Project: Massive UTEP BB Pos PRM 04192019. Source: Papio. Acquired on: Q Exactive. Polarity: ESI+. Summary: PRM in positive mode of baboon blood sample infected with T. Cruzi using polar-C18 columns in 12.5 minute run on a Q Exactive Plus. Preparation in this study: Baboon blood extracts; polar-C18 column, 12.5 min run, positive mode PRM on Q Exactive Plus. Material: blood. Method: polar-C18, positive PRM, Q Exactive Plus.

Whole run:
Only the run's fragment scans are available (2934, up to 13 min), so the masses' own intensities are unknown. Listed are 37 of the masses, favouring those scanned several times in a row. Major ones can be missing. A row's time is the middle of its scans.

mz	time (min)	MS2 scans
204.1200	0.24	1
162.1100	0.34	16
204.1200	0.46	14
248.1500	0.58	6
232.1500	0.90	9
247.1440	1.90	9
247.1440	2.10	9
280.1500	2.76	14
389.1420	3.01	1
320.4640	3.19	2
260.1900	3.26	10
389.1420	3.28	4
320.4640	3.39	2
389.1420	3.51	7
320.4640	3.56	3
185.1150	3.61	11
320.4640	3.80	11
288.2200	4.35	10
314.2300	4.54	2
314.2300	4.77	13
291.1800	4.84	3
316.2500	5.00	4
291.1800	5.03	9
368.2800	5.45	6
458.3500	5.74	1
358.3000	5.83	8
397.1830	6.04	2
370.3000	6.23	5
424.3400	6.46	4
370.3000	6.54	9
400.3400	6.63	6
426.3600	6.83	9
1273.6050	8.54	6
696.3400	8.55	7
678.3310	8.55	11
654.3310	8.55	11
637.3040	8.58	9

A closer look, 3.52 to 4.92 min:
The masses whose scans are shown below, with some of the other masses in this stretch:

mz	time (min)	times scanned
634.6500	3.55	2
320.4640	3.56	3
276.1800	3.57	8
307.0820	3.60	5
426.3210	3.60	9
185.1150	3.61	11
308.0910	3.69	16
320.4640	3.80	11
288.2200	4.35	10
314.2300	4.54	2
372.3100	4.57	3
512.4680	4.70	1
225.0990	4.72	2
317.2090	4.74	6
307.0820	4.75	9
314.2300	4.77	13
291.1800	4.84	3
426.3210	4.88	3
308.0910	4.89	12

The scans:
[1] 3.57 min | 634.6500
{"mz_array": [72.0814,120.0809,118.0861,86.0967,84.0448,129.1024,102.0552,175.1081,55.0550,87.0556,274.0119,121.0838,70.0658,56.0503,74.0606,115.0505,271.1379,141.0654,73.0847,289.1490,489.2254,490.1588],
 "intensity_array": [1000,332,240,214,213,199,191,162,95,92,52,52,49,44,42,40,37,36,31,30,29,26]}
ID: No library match. Tentative formulas, best first: C42H84NO2+ 0.74. If C42H84NO2+: assigned product ions: 120.0809 C8H10N+, 118.0861 C5H12NO2+, 102.0552 C4H8NO2+, 86.0967 C5H12N+, 84.0448 C4H6NO+, 74.0606 C3H8NO+, 72.0814 C4H10N+, 70.0658 C4H8N+, 56.0503 C3H6N+, 55.0550 C4H7+.

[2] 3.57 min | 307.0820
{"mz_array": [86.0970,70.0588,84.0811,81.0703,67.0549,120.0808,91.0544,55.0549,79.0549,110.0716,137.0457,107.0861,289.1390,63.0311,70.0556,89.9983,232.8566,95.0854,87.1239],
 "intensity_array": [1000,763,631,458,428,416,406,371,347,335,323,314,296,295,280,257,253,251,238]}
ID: Tentative composition C16H11N4O3+. The call may need more than this one scan.

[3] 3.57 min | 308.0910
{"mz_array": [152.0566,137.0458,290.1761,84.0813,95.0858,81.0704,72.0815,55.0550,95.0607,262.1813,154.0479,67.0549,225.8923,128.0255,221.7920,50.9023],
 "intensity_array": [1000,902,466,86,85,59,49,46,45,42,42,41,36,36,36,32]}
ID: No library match. Formula: undetermined. Low-mass fragments fit 95.0858 C7H11+, 84.0813 C5H10N+, 81.0704 C6H9+.

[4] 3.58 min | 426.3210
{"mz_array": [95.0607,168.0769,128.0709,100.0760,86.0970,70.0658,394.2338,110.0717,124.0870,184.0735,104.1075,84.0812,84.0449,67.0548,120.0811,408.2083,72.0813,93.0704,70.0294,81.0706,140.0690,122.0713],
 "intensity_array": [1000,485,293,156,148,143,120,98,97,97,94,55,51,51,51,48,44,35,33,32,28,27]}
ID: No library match. Formula: undetermined. Low-mass fragments fit 120.0811 C8H10N+, 104.1075 C5H14NO+, 95.0607 C5H7N2+, 86.0970 C5H12N+, 84.0812 C5H10N+, 84.0449 C4H6NO+, 70.0658 C4H8N+, 67.0548 C5H7+.

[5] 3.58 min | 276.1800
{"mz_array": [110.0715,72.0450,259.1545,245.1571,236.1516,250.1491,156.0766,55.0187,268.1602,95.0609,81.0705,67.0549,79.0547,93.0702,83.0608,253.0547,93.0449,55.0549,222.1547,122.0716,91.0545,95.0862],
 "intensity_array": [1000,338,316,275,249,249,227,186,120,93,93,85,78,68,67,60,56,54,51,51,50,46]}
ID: C13H26NO5+; most likely C13H25NO5 as [M+H]+. No structure assigned. A better scan would help confirm this. Confidence 0.88.
Peak assignments: 259.1545 C13H23O5+ (NH3 lost); 236.1516 C10H22NO5+ (C3H4 lost); 95.0862 C7H11+ (C6H15NO5 lost); 93.0702 C7H9+; 91.0545 C7H7+; 81.0705 C6H9+ (C7H17NO5 lost); 79.0547 C6H7+; 72.0450 C3H6NO+; 67.0549 C5H7+; 55.0549 C4H7+; 55.0187 C3H3O+

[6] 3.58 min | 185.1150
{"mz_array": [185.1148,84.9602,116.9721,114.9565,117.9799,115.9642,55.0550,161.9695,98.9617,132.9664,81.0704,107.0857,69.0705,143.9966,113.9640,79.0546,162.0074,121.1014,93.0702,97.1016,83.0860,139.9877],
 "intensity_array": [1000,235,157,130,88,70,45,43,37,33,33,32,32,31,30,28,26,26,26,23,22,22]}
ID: Reads as inorganic or metal-containing ion. A better scan would help confirm this. Confidence 0.78.

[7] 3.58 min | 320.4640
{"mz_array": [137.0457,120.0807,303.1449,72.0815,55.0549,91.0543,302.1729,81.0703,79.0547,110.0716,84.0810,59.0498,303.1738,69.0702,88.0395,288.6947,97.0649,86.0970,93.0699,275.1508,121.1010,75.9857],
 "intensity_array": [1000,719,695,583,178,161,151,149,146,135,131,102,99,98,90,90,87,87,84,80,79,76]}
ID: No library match. Formula: undetermined. Low-mass fragments fit 93.0699 C7H9+, 91.0543 C7H7+, 88.0395 C3H6NO2+, 86.0970 C5H12N+, 84.0810 C5H10N+, 81.0703 C6H9+, 79.0547 C6H7+, 72.0815 C4H10N+, 69.0702 C5H9+, 59.0498 C3H7O+, 55.0549 C4H7+.

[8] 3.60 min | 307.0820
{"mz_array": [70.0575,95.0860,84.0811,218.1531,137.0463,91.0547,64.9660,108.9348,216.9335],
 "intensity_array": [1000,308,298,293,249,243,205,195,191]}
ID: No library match. Formula: undetermined. Low-mass fragments fit 95.0860 C7H11+, 91.0547 C7H7+, 84.0811 C5H10N+.

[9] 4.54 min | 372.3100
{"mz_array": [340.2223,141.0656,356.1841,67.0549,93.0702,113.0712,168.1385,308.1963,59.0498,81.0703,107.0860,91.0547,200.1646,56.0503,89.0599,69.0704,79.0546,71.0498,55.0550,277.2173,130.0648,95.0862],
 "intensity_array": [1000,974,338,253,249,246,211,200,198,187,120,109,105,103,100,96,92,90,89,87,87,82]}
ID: Tentative composition C21H42NO4+. A better scan would help confirm this.

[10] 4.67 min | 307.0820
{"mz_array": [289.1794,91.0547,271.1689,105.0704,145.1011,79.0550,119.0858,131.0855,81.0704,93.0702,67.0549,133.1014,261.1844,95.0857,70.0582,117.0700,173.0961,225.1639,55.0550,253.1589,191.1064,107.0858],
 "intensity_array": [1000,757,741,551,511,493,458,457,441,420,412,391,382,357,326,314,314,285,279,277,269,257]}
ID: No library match. Formula: undetermined. Low-mass fragments fit 133.1014 C10H13+, 119.0858 C9H11+, 117.0700 C9H9+, 107.0858 C8H11+, 105.0704 C8H9+, 95.0857 C7H11+, 93.0702 C7H9+, 91.0547 C7H7+, 81.0704 C6H9+, 79.0550 C6H7+, 67.0549 C5H7+, 55.0550 C4H7+.

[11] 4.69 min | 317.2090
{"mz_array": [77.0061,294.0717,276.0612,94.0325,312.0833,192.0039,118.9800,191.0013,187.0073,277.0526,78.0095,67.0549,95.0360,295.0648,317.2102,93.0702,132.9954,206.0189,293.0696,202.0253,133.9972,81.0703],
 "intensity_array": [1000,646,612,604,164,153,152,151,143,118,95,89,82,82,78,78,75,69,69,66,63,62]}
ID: Tentative composition C20H29O3+. A better scan would help confirm this. Much of the strong signal is not assigned to this ion.

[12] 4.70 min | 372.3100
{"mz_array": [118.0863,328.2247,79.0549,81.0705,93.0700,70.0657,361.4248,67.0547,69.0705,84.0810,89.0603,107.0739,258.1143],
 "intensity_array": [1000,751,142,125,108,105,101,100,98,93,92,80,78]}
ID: Tentative composition C21H42NO4+. A better scan would help confirm this. Confidence 0.77.
Peak assignments: 118.0863 C5H12NO2+; 93.0700 C7H9+; 84.0810 C5H10N+; 81.0705 C6H9+; 79.0549 C6H7+; 70.0657 C4H8N+; 69.0705 C5H9+; 67.0547 C5H7+

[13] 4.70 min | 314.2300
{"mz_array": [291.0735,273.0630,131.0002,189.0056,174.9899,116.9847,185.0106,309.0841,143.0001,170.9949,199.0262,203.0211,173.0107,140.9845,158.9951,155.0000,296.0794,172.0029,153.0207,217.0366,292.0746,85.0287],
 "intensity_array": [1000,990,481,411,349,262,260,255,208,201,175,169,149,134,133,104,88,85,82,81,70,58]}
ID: Tentative composition C17H32NO4+. A better scan would help confirm this. Much of the strong signal is not assigned to this ion.

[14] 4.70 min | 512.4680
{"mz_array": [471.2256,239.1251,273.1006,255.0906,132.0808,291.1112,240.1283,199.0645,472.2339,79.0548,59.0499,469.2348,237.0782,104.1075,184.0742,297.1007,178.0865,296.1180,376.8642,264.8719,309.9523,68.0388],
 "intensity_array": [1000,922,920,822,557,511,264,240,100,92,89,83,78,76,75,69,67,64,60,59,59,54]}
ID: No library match. Formula: undetermined. Low-mass fragments fit 104.1075 C5H14NO+, 79.0548 C6H7+, 59.0499 C3H7O+.

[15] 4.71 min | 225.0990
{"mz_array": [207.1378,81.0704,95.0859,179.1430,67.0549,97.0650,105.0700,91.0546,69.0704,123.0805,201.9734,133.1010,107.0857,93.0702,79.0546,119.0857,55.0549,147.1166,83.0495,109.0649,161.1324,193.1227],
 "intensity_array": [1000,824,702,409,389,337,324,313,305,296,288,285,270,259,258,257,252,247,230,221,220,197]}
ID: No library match. Formula: undetermined. Low-mass fragments fit 119.0857 C9H11+, 107.0857 C8H11+, 105.0700 C8H9+, 95.0859 C7H11+, 93.0702 C7H9+, 91.0546 C7H7+, 81.0704 C6H9+, 79.0546 C6H7+, 69.0704 C5H9+, 67.0549 C5H7+, 55.0549 C4H7+.

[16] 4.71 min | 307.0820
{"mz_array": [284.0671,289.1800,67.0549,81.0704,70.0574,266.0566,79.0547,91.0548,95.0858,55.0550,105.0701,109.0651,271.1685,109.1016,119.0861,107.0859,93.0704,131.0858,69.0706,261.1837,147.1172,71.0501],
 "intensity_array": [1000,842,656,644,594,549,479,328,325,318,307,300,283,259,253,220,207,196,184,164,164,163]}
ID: Tentative composition C16H11N4O3+. The call may need more than this one scan.

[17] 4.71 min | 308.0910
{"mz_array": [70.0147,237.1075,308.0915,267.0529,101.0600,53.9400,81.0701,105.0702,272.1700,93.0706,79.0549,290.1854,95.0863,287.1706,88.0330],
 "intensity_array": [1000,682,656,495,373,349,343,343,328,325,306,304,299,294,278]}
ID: Tentative composition C17H11N5Na+.

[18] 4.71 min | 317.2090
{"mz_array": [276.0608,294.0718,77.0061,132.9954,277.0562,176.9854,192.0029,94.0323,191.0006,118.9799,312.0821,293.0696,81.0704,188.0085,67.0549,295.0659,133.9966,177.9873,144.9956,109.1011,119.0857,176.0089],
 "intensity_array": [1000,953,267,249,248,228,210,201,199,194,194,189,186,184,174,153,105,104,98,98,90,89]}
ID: Tentative composition C20H29O3+. Much of the strong signal is not assigned to this ion.

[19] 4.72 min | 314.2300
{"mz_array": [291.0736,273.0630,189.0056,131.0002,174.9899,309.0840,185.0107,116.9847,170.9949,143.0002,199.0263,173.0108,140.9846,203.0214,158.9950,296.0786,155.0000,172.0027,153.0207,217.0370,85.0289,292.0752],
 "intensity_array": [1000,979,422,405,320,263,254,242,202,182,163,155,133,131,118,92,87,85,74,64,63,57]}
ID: Tentative composition C17H32NO4+. A better scan would help confirm this. Much of the strong signal is not assigned to this ion.

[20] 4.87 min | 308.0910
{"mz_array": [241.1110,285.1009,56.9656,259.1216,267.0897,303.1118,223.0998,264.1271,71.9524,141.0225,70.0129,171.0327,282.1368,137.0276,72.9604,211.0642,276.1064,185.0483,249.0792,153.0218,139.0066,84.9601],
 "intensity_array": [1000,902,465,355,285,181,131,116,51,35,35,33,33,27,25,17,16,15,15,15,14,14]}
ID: Reads as metal adduct ion. Confidence 0.63.

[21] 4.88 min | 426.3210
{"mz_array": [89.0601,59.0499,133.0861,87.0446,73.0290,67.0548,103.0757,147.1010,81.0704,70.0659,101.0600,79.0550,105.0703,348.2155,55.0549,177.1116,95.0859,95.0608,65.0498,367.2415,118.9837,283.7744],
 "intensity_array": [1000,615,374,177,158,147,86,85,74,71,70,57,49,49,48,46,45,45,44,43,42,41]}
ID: Tentative composition C24H44NO5+. Confidence 0.70.
Peak assignments: 147.1010 C7H15O3+; 105.0703 C8H9+; 103.0757 C5H11O2+; 101.0600 C5H9O2+; 95.0859 C7H11+; 87.0446 C4H7O2+; 81.0704 C6H9+; 79.0550 C6H7+; 73.0290 C3H5O2+; 70.0659 C4H8N+; 67.0548 C5H7+; 59.0499 C3H7O+; 55.0549 C4H7+

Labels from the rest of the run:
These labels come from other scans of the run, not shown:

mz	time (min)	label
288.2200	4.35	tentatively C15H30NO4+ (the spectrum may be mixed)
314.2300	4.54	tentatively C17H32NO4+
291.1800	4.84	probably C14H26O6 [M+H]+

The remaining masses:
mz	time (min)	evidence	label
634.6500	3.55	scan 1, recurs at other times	no label (perhaps background, or a peak's tail)
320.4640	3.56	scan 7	no label
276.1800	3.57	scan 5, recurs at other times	probably C13H25NO5 [M+H]+ (perhaps background, or a peak's tail)
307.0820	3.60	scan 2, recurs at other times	tentatively C16H11N4O3+ (perhaps background, or a peak's tail)
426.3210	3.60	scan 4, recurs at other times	no label (perhaps background, or a peak's tail)
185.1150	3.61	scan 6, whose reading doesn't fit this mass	no label
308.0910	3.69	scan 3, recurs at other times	no label (perhaps background, or a peak's tail)
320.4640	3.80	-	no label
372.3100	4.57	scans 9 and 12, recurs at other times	tentatively C21H42NO4+ (perhaps background, or a peak's tail)
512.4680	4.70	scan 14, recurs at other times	no label (perhaps background, or a peak's tail)
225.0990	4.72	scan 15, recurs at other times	no label (perhaps background, or a peak's tail)
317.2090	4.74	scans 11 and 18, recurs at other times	tentatively C20H29O3+ (the spectrum may be mixed) (perhaps background, or a peak's tail)
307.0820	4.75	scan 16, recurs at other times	tentatively C16H11N4O3+ (perhaps background, or a peak's tail)
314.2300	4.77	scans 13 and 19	tentatively C17H32NO4+ (the spectrum may be mixed)
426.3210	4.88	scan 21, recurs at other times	tentatively C24H44NO5+ (perhaps background, or a peak's tail)
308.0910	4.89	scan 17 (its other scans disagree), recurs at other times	tentatively C17H11N5Na+ (perhaps background, or a peak's tail)